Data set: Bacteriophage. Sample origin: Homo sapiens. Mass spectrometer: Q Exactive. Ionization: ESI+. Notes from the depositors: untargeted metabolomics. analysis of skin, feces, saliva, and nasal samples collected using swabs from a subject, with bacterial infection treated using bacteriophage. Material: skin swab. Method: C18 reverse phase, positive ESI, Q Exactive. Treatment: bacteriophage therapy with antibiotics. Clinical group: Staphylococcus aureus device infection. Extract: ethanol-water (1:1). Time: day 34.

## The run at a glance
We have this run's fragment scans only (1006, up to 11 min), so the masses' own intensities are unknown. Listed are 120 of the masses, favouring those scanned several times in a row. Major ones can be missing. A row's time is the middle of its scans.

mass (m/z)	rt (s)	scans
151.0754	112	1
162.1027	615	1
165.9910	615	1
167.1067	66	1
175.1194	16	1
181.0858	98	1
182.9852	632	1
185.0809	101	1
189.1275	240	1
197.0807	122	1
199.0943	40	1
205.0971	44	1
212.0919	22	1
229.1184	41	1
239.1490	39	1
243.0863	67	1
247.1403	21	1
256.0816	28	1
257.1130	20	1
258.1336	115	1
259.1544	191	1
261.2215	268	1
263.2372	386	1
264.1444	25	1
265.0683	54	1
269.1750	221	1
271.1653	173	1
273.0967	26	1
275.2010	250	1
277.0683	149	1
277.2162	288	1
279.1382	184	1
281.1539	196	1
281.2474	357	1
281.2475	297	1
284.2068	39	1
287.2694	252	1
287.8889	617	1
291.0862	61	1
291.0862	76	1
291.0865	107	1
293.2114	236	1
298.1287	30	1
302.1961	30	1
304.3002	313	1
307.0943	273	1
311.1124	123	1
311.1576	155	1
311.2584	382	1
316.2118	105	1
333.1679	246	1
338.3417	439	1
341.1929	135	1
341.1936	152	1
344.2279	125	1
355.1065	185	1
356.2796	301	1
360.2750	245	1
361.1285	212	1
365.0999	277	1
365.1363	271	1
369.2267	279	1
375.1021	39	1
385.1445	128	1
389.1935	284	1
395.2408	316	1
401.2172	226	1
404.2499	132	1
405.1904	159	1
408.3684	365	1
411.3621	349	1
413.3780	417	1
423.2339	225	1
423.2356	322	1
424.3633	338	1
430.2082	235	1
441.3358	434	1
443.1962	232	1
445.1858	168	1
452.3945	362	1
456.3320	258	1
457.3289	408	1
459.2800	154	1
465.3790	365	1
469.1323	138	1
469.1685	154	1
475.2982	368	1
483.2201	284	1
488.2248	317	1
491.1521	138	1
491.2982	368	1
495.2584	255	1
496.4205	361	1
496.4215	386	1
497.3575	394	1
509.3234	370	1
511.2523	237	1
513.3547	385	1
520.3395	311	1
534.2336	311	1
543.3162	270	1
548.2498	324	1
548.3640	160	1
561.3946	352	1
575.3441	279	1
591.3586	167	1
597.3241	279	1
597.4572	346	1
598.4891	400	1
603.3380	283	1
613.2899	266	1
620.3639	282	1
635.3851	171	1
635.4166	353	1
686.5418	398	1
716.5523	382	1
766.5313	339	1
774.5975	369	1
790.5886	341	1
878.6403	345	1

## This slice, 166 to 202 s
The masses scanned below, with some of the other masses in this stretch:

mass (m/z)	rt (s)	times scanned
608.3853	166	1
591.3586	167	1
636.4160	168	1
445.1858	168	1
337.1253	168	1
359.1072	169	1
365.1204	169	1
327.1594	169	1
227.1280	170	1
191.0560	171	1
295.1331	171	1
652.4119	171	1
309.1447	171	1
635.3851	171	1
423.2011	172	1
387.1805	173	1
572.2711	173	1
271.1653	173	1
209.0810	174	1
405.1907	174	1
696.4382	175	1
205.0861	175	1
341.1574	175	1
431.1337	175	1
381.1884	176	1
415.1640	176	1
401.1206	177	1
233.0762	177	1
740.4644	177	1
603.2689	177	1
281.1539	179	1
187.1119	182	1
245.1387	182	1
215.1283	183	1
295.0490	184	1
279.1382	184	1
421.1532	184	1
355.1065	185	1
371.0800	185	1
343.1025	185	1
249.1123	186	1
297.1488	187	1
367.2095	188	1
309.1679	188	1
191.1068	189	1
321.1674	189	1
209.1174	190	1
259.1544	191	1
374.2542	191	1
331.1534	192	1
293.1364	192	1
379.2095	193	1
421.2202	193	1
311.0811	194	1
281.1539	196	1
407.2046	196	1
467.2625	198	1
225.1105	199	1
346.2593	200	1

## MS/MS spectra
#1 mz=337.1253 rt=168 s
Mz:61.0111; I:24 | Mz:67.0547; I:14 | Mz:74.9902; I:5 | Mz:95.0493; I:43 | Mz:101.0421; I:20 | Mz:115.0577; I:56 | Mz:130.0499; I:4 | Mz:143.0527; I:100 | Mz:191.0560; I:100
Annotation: Tentative composition C15H22NaO7+. A better scan would help confirm this.

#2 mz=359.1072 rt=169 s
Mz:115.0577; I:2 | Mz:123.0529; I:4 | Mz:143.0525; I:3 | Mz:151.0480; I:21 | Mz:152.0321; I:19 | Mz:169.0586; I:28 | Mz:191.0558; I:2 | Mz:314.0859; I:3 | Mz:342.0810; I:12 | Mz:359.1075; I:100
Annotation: Likely formula C13H24N2O4S2 ([M+Na]+, ion C13H24N2NaO4S2+). Estimated probability 0.82. Likely class: Carboxylic acids and derivatives.
Peaks:
  m/z 115.0577 C6H11S+
  m/z 123.0529 C4H8N2NaO+
  m/z 143.0525 C7H11OS+
  m/z 151.0480 C5H8N2NaO2+
  m/z 152.0321 C5H7NNaO3+
  m/z 169.0586 C5H10N2NaO3+
  m/z 191.0558 C8H15OS2+
  m/z 314.0859 C12H21NNaO3S2+
  m/z 342.0810 C13H21NNaO4S2+
  m/z 359.1075 C13H24N2NaO4S2+ (precursor)

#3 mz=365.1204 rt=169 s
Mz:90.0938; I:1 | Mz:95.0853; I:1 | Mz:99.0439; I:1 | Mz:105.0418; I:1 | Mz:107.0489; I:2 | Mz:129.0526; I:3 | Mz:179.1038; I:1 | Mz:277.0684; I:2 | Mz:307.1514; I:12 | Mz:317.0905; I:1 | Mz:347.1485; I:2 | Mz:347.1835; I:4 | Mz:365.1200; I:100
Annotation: Likely formula C16H22O8 ([M+Na]+, ion C16H22NaO8+).

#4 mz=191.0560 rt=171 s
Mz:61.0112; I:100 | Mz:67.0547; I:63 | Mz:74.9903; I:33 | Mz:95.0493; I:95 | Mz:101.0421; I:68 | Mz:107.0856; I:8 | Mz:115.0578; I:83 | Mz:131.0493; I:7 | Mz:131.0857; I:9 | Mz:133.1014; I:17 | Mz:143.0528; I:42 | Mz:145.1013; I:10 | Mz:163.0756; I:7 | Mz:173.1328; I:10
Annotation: Likely formula C8H14OS2 ([M+H]+, ion C8H15OS2+). Estimated probability 0.82.
Peaks:
  m/z 61.0112 C2H5S+
  m/z 67.0547 C5H7+
  m/z 74.9903 C2H3OS+
  m/z 95.0493 C6H7O+
  m/z 101.0421 C5H9S+
  m/z 107.0856 C8H11+
  m/z 115.0578 C6H11S+
  m/z 143.0528 C7H11OS+

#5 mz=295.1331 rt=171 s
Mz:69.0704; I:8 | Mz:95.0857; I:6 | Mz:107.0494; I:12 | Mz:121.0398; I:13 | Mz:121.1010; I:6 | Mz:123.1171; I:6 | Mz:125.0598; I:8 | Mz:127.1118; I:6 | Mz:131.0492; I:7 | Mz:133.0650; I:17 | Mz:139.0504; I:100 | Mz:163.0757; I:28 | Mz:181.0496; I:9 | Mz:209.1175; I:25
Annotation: The ion is C19H19O3+. A better scan would help confirm this.

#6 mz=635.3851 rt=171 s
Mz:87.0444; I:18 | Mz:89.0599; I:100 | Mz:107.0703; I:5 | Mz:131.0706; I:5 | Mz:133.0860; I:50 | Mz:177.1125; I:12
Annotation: [M+H]+ of C28H58O15, probably HO-PEG14-OH, OCCOCCOCCOCCOCCOCCOCCOCCOCCOCCOCCOCCOCCOCCO. Estimated probability 0.83. Likely class: Organooxygen compounds.
Peaks:
  m/z 87.0444 C4H7O2+
  m/z 89.0599 C4H9O2+ (piece *CCOCCO)
  m/z 107.0703 C4H11O3+ (piece *OCCOCCO)
  m/z 131.0706 C6H11O3+
  m/z 133.0860 C6H13O3+ (piece *CCOCCOCCO)
  m/z 177.1125 C8H17O4+ (piece *CCOCCOCCOCCO)
Possible structures for C28H58O15 [M+H]+ (probability):
  HO-PEG14-OH, OCCOCCOCCOCCOCCOCCOCCOCCOCCOCCOCCOCCOCCOCCO (83%)
  other (17%)

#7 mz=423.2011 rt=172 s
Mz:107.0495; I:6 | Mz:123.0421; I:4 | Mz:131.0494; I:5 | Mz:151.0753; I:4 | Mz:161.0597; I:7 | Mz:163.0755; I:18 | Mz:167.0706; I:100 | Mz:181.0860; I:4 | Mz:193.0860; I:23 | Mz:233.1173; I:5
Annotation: [M+H]+ of C22H30O8; best candidate, uncertain: 5,5'-Dimethoxysecoisolariciresinol, COc1cc(CC(CO)C(CO)Cc2cc(OC)c(O)c(OC)c2)cc(OC)c1O. Estimated probability 0.56. Likely class: Dibenzylbutane lignans.
Peaks:
  m/z 107.0495 C7H7O+
  m/z 131.0494 C9H7O+
  m/z 151.0753 C9H11O2+
  m/z 161.0597 C10H9O2+
  m/z 163.0755 C10H11O2+
  m/z 167.0706 C9H11O3+
  m/z 181.0860 C10H13O3+
  m/z 193.0860 C11H13O3+
  m/z 233.1173 C14H17O3+
Possible structures for C22H30O8 [M+H]+ (probability):
  5,5'-Dimethoxysecoisolariciresinol, COc1cc(CC(CO)C(CO)Cc2cc(OC)c(O)c(OC)c2)cc(OC)c1O (56%)
  COc1cc(CC(O)C(O)CC(O)CCc2cc(OC)c(O)c(OC)c2)ccc1O (4%)
  other (40%)

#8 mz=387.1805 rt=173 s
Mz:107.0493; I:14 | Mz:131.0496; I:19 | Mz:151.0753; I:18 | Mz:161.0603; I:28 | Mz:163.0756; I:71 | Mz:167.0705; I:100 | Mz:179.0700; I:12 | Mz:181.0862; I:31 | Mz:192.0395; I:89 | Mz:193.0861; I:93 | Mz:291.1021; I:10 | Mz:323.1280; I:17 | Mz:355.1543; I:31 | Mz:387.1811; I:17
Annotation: Comes out with scan 7, and together they fit one molecule, C22H30O8, as [M+H]+ there and [M+H-2H2O]+ here. That would make the ion C22H27O6+.
Peaks:
  m/z 107.0493 C7H7O+
  m/z 131.0496 C9H7O+
  m/z 151.0753 C9H11O2+
  m/z 161.0603 C10H9O2+
  m/z 163.0756 C10H11O2+
  m/z 167.0705 C9H11O3+
  m/z 179.0700 C10H11O3+
  m/z 181.0862 C10H13O3+
  m/z 193.0861 C11H13O3+
  m/z 291.1021 C19H15O3+
  m/z 323.1280 C20H19O4+
  m/z 355.1543 C21H23O5+
  m/z 387.1811 C22H27O6+ (precursor)

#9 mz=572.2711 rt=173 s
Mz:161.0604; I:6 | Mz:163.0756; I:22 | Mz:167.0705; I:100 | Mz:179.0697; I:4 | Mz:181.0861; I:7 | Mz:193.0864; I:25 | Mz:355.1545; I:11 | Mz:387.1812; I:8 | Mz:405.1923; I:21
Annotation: Tentatively Ssioriside, COc1cc(CC(CO)C(COC2OCC(O)C(O)C2O)Cc2cc(OC)c(O)c(OC)c2)cc(OC)c1O or a related isomer (C27H38O12, [M+NH4]+). Estimated probability 0.69. Likely class: Lignan glycosides.
Peaks:
  m/z 161.0604 C10H9O2+
  m/z 163.0756 C10H11O2+
  m/z 167.0705 C9H11O3+
  m/z 179.0697 C10H11O3+
  m/z 181.0861 C10H13O3+
  m/z 193.0864 C11H13O3+
  m/z 405.1923 C22H29O7+

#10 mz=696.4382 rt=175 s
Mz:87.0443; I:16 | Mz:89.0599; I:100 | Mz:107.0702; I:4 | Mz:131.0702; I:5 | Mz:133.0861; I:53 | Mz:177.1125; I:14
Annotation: [M+NH4]+ of C30H62O16, probably HO-PEG15-OH, OCCOCCOCCOCCOCCOCCOCCOCCOCCOCCOCCOCCOCCOCCOCCO. Estimated probability 0.89. Likely class: Organooxygen compounds.
Peaks:
  m/z 87.0443 C4H7O2+
  m/z 89.0599 C4H9O2+ (piece *CCOCCO)
  m/z 107.0702 C4H11O3+ (piece *OCCOCCO)
  m/z 131.0702 C6H11O3+
  m/z 133.0861 C6H13O3+ (piece *CCOCCOCCO)
  m/z 177.1125 C8H17O4+ (piece *CCOCCOCCOCCO)
Possible structures for C30H62O16 [M+NH4]+ (probability):
  HO-PEG15-OH, OCCOCCOCCOCCOCCOCCOCCOCCOCCOCCOCCOCCOCCOCCOCCO (89%)
  other (11%)

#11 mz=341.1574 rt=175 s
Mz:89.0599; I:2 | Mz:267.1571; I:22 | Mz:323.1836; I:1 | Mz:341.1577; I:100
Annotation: Tentative composition C15H26NaO7+. Estimated probability 0.64.
Peaks:
  m/z 89.0599 C4H9O2+
  m/z 267.1571 C13H24NaO4+
  m/z 341.1577 C15H26NaO7+ (precursor)

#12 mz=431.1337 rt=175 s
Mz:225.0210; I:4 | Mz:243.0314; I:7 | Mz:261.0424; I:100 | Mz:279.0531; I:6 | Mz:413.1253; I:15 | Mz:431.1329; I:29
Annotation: The ion is C22H23O9+. A better scan would help confirm this. Much of the strong signal is not assigned to this ion.

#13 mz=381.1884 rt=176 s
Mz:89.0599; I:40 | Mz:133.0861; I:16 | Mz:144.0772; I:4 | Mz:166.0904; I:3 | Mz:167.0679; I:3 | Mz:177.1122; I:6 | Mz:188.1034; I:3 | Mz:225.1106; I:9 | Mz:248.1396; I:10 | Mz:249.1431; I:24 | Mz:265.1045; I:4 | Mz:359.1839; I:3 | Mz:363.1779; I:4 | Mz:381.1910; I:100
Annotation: Likely formula C18H30O7 ([M+Na]+, ion C18H30NaO7+). Estimated probability 0.74.
Peaks:
  m/z 89.0599 C4H9O2+
  m/z 133.0861 C6H13O3+
  m/z 167.0679 C7H12NaO3+
  m/z 177.1122 C8H17O4+
  m/z 225.1106 C10H18NaO4+
  m/z 265.1045 C12H18NaO5+
  m/z 363.1779 C18H28NaO6+
  m/z 381.1910 C18H30NaO7+ (precursor)

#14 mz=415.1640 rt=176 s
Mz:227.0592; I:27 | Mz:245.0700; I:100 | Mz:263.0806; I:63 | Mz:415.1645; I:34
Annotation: Ranked ion formulas (unconfirmed): C16H33O8P2+, score 0.44.

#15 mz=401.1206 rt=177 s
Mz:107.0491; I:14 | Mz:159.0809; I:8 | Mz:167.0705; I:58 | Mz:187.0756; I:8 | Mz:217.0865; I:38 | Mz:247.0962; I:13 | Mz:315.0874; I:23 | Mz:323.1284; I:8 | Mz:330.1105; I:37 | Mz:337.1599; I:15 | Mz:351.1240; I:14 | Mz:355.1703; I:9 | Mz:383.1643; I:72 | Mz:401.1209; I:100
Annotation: Likely formula C19H22O8 ([M+Na]+, ion C19H22NaO8+). Estimated probability 0.79.
Peaks:
  m/z 107.0491 C7H7O+
  m/z 159.0809 C11H11O+
  m/z 167.0705 C9H11O3+
  m/z 187.0756 C12H11O2+
  m/z 217.0865 C13H13O3+
  m/z 247.0962 C14H15O4+
  m/z 315.0874 C17H15O6+
  m/z 330.1105 C18H18O6+•
  m/z 401.1209 C19H22NaO8+ (precursor)

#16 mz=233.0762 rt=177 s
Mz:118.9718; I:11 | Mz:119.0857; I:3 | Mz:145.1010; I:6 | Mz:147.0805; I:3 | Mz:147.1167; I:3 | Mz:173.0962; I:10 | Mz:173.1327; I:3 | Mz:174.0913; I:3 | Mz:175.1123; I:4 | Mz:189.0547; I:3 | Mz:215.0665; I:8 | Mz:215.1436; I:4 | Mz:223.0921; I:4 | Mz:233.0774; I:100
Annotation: Neutral losses: H2O to 215.0665. Fragments with one fitting formula: 119.0857 C9H11+.

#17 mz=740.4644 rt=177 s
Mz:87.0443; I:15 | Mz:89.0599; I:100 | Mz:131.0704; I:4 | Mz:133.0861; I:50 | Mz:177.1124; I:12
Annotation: [M+NH4]+ of C32H66O17, probably HO-PEG16-OH, OCCOCCOCCOCCOCCOCCOCCOCCOCCOCCOCCOCCOCCOCCOCCOCCO. Estimated probability 0.84. Likely class: Organooxygen compounds.
Peaks:
  m/z 87.0443 C4H7O2+
  m/z 89.0599 C4H9O2+ (piece *CCOCCO)
  m/z 131.0704 C6H11O3+
  m/z 133.0861 C6H13O3+ (piece *CCOCCOCCO)
  m/z 177.1124 C8H17O4+ (piece *CCOCCOCCOCCO)
Possible structures for C32H66O17 [M+NH4]+ (probability):
  HO-PEG16-OH, OCCOCCOCCOCCOCCOCCOCCOCCOCCOCCOCCOCCOCCOCCOCCOCCO (84%)
  other (16%)

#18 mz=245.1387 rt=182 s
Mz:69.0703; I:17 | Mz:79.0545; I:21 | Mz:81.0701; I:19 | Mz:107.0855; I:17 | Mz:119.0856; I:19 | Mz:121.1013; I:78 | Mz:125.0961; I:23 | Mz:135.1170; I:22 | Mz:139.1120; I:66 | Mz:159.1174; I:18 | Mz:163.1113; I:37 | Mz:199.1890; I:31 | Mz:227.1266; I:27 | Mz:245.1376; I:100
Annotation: Likely formula C12H20O5 ([M+H]+, ion C12H21O5+). Estimated probability 0.89.
Peaks:
  m/z 69.0703 C5H9+
  m/z 79.0545 C6H7+
  m/z 81.0701 C6H9+
  m/z 107.0855 C8H11+
  m/z 119.0856 C9H11+
  m/z 121.1013 C9H13+
  m/z 125.0961 C8H13O+
  m/z 135.1170 C10H15+
  m/z 139.1120 C9H15O+
  m/z 163.1113 C11H15O+
  m/z 245.1376 C12H21O5+ (precursor)
Possible structures for C12H20O5 [M+H]+ (probability):
  Pandangolide 1a, CC1CCCCCC(O)C(=O)C(O)CC(=O)O1 (9%)
  6-[5-(carboxymethyl)oxolan-2-yl]hexanoic acid, O=C(O)CCCCCC1CCC(CC(=O)O)O1 (5%)
  O=C(O)CCCCCCCC1OC(=O)CC1O (3%)
  other (83%)

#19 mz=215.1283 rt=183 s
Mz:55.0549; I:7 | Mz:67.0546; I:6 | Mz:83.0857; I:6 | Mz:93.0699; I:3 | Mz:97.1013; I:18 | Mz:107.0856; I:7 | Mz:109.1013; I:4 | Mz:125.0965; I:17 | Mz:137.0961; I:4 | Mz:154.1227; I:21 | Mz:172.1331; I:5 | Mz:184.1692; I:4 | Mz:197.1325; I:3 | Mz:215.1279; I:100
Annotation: Tentative composition C11H19O4+. Estimated probability 0.69.
Peaks:
  m/z 55.0549 C4H7+
  m/z 67.0546 C5H7+
  m/z 83.0857 C6H11+
  m/z 93.0699 C7H9+
  m/z 97.1013 C7H13+
  m/z 107.0856 C8H11+
  m/z 109.1013 C8H13+
  m/z 125.0965 C8H13O+
  m/z 137.0961 C9H13O+
  m/z 215.1279 C11H19O4+ (precursor)
Possible structures (probability):
  Ethylene azelate, O=C1CCCCCCCC(=O)OCCO1 as [M+H]+ (9%)
  9-(2-hydroxyethoxy)-9-oxononanoic acid, O=C(O)CCCCCCCC(=O)OCCO as [M+H-H2O]+ (in silico) (5%)
  other (86%)

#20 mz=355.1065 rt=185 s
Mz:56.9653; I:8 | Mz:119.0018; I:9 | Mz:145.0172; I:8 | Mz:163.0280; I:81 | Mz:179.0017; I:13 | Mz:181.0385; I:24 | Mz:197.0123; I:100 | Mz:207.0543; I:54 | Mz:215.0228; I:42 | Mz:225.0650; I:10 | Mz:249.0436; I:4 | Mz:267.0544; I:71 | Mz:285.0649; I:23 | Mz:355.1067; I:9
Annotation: Likely metal adduct ion. Estimated probability 0.88.

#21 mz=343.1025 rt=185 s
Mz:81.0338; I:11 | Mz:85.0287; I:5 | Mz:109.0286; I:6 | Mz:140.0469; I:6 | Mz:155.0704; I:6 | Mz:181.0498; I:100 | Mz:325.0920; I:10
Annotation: Tentatively COc1cc(C(=O)OCC2OC(O)C(O)C(O)C2O)cc(OC)c1O or a related isomer (C15H20O10, [M+H-H2O]+). Estimated probability 0.59. Likely class: Tannins.
Peaks:
  m/z 81.0338 C5H5O+
  m/z 85.0287 C4H5O2+
  m/z 109.0286 C6H5O2+
  m/z 155.0704 C8H11O3+
  m/z 181.0498 C9H9O4+
  m/z 325.0920 C15H17O8+

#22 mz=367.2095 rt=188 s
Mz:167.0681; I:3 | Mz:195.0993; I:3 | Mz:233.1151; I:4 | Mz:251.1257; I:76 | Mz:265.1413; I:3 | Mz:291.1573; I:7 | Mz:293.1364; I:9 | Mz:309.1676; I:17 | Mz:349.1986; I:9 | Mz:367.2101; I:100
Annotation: Likely formula C18H32O6 ([M+Na]+, ion C18H32NaO6+). Estimated probability 0.88.
Peaks:
  m/z 167.0681 C7H12NaO3+
  m/z 195.0993 C9H16NaO3+
  m/z 233.1151 C12H18NaO3+
  m/z 251.1257 C12H20NaO4+
  m/z 265.1413 C13H22NaO4+
  m/z 291.1573 C15H24NaO4+
  m/z 293.1364 C14H22NaO5+
  m/z 309.1676 C15H26NaO5+
  m/z 349.1986 C18H30NaO5+
  m/z 367.2101 C18H32NaO6+ (precursor)

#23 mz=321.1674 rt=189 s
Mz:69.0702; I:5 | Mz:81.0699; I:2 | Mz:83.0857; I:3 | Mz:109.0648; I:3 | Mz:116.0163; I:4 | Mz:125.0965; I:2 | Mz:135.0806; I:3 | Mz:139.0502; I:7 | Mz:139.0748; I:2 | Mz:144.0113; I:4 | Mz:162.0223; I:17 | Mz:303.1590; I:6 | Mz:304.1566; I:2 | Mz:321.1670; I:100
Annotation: Fragments with one fitting formula: 135.0806 C9H11O+, 125.0965 C8H13O+, 109.0648 C7H9O+, 83.0857 C6H11+, 81.0699 C6H9+, 69.0702 C5H9+.

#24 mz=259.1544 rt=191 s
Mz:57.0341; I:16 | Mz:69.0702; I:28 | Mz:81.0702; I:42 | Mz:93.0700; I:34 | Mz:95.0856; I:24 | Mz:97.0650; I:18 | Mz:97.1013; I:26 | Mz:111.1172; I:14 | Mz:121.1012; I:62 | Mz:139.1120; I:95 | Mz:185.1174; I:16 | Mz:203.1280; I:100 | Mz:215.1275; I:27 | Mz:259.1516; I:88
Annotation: Ranked ion formulas (unconfirmed): C13H23O5+, score 0.80. Top candidate: [M+H]+ of C13H22O5. Under C13H23O5+: fragments: 215.1275 C11H19O4+, 203.1280 C10H19O4+, 185.1174 C10H17O3+, 139.1120 C9H15O+, 121.1012 C9H13+, 111.1172 C8H15+, 97.1013 C7H13+, 97.0650 C6H9O+, 95.0856 C7H11+, 93.0700 C7H9+, 81.0702 C6H9+, 69.0702 C5H9+, 57.0341 C3H5O+. Neutral losses: C6H10O5 to 97.1013.

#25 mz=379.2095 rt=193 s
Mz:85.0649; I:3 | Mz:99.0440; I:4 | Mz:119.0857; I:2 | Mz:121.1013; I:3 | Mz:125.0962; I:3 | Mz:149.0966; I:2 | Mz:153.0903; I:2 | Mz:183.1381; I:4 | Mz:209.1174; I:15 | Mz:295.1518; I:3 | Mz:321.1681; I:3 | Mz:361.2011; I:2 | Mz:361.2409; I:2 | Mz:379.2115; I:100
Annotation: Tentative composition C19H32NaO6+. Another ion of the same compound would help confirm this. Estimated probability 0.86.
Peaks:
  m/z 85.0649 C5H9O+
  m/z 99.0440 C5H7O2+
  m/z 119.0857 C9H11+
  m/z 121.1013 C9H13+
  m/z 125.0962 C8H13O+
  m/z 149.0966 C10H13O+
  m/z 153.0903 C9H13O2+
  m/z 183.1381 C11H19O2+
  m/z 209.1174 C12H17O3+
  m/z 295.1518 C14H24NaO5+
  m/z 321.1681 C16H26NaO5+
  m/z 379.2115 C19H32NaO6+ (precursor)

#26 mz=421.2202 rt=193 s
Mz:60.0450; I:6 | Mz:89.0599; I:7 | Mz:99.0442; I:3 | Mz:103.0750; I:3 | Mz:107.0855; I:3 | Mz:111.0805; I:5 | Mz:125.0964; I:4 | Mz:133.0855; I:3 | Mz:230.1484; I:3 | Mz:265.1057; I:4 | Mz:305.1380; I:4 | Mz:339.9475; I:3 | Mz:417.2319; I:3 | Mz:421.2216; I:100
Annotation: Tentative composition C21H34NaO7+. Estimated probability 0.67.
Peaks:
  m/z 89.0599 C4H9O2+
  m/z 99.0442 C5H7O2+
  m/z 103.0750 C5H11O2+
  m/z 107.0855 C8H11+
  m/z 111.0805 C7H11O+
  m/z 125.0964 C8H13O+
  m/z 133.0855 C6H13O3+
  m/z 265.1057 C12H18NaO5+
  m/z 421.2216 C21H34NaO7+ (precursor)

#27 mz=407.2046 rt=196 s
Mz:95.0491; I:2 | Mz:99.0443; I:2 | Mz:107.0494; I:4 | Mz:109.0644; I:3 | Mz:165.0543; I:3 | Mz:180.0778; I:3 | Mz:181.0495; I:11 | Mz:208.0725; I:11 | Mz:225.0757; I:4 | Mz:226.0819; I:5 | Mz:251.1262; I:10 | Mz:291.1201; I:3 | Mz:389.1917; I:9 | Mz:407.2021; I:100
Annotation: Fragments with one fitting formula: 109.0644 C7H9O+, 107.0494 C7H7O+, 99.0443 C5H7O2+, 95.0491 C6H7O+.

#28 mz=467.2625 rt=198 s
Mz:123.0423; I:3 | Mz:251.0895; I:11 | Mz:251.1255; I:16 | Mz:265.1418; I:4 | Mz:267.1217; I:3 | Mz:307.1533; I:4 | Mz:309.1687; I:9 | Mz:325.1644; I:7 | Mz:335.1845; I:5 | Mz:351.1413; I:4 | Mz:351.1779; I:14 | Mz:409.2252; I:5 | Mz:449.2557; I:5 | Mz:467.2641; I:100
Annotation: Not annotated.

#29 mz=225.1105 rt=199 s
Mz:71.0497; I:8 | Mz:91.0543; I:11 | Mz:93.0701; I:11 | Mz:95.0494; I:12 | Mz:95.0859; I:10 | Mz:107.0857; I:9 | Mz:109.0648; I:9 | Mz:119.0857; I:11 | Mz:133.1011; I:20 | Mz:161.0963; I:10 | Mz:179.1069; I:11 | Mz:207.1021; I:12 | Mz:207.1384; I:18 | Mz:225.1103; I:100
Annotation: Likely formula C10H18O4 ([M+Na]+, ion C10H18NaO4+). Estimated probability 0.71.
Peaks:
  m/z 71.0497 C4H7O+
  m/z 91.0543 C7H7+
  m/z 93.0701 C7H9+
  m/z 95.0494 C6H7O+
  m/z 95.0859 C7H11+
  m/z 107.0857 C8H11+
  m/z 109.0648 C7H9O+
  m/z 119.0857 C9H11+
  m/z 133.1011 C10H13+
  m/z 225.1103 C10H18NaO4+ (precursor)
Possible structures for C10H18O4 [M+Na]+ (probability):
  Sebacic acid, O=C(O)CCCCCCCCC(=O)O (11%)
  other (89%)

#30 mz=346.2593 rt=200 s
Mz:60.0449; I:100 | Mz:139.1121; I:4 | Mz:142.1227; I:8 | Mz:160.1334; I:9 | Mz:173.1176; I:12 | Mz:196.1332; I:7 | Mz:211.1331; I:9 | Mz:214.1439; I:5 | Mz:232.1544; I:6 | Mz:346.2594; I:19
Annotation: The ion is C18H36NO5+. A better scan would help confirm this. Estimated probability 0.92.
Peaks:
  m/z 139.1121 C9H15O+
  m/z 160.1334 C8H18NO2+
  m/z 173.1176 C9H17O3+
  m/z 214.1439 C11H20NO3+
  m/z 232.1544 C11H22NO4+
  m/z 346.2594 C18H36NO5+ (precursor)

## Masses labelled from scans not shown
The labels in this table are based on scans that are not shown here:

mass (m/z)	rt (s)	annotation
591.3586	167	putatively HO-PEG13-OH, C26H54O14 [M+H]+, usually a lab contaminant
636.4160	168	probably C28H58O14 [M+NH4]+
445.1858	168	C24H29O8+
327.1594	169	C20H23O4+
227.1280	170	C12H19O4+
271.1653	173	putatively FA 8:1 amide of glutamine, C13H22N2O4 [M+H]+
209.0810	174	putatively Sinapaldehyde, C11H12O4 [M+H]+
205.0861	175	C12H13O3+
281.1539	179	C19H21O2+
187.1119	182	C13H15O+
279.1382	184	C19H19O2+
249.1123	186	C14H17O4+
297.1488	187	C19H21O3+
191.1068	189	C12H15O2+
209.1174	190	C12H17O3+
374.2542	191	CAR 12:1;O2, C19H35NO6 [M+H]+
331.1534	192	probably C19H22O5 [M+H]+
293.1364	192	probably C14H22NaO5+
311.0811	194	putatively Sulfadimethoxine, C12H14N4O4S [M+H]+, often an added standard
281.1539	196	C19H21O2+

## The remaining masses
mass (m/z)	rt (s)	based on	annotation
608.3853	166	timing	probably [M+NH4]+ of the molecule that gives 591.3586 (putatively HO-PEG13-OH), usually a lab contaminant
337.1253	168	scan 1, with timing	tentatively C15H22NaO7+, though it may just be [M+H]+ of the molecule that gives 359.1072 (C13H24N2O4S2)
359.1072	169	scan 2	probably C13H24N2O4S2 [M+Na]+
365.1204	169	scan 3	probably C16H22O8 [M+Na]+
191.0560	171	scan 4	probably C8H14OS2 [M+H]+
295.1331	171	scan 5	probably C19H19O3+
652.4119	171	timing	probably [M+NH4]+ of the molecule that gives 635.3851 (likely HO-PEG14-OH), usually a lab contaminant
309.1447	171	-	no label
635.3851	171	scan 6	likely HO-PEG14-OH, C28H58O15 [M+H]+, usually a lab contaminant
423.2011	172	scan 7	tentatively 5,5'-Dimethoxysecoisolariciresinol, C22H30O8 [M+H]+
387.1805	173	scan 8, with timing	probably [M+H-2H2O]+ of the molecule that gives 423.2011 (tentatively 5,5'-Dimethoxysecoisolariciresinol)
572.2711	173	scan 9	tentatively Ssioriside or an isomer, C27H38O12 [M+NH4]+
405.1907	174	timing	probably [M+H-H2O]+ of the molecule that gives 423.2011 (tentatively 5,5'-Dimethoxysecoisolariciresinol)
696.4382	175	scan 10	likely HO-PEG15-OH, C30H62O16 [M+NH4]+, usually a lab contaminant
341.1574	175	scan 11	tentatively C15H26NaO7+
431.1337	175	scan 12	probably C22H23O9+ (the spectrum may be mixed)
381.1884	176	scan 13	probably C18H30O7 [M+Na]+
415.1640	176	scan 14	no label
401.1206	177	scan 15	probably C19H22O8 [M+Na]+
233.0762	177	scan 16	no label
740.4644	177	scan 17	likely HO-PEG16-OH, C32H66O17 [M+NH4]+, usually a lab contaminant
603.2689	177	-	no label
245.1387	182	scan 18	probably C12H20O5 [M+H]+
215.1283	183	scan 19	tentatively C11H19O4+
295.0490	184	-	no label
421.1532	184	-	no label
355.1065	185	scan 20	probably a metal adduct ion
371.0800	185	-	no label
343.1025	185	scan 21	tentatively COc1cc(C(=O)OCC2OC(O)C(O)C(O)C2O)cc(OC)c1O or an isomer, C15H20O10 [M+H-H2O]+
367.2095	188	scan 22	probably C18H32O6 [M+Na]+
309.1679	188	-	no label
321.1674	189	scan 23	no label
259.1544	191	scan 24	no label
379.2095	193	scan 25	tentatively C19H32NaO6+
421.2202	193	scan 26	tentatively C21H34NaO7+
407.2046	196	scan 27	no label
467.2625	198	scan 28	no label
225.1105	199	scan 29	probably C10H18O4 [M+Na]+
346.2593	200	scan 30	probably C18H36NO5+

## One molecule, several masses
- At 167 s, 2 masses probably come from one molecule, putatively HO-PEG13-OH (C26H54O14), usually a lab contaminant: 591.3586 [M+H]+ and 608.3853 [M+NH4]+.
- At 171 s, 2 masses probably come from one molecule, likely HO-PEG14-OH (C28H58O15), usually a lab contaminant: 635.3851 [M+H]+ and 652.4119 [M+NH4]+.
- At 172 s, 3 masses probably come from one molecule, tentatively 5,5'-Dimethoxysecoisolariciresinol (C22H30O8): 423.2011 [M+H]+, 405.1907 [M+H-H2O]+ and 387.1805 [M+H-2H2O]+.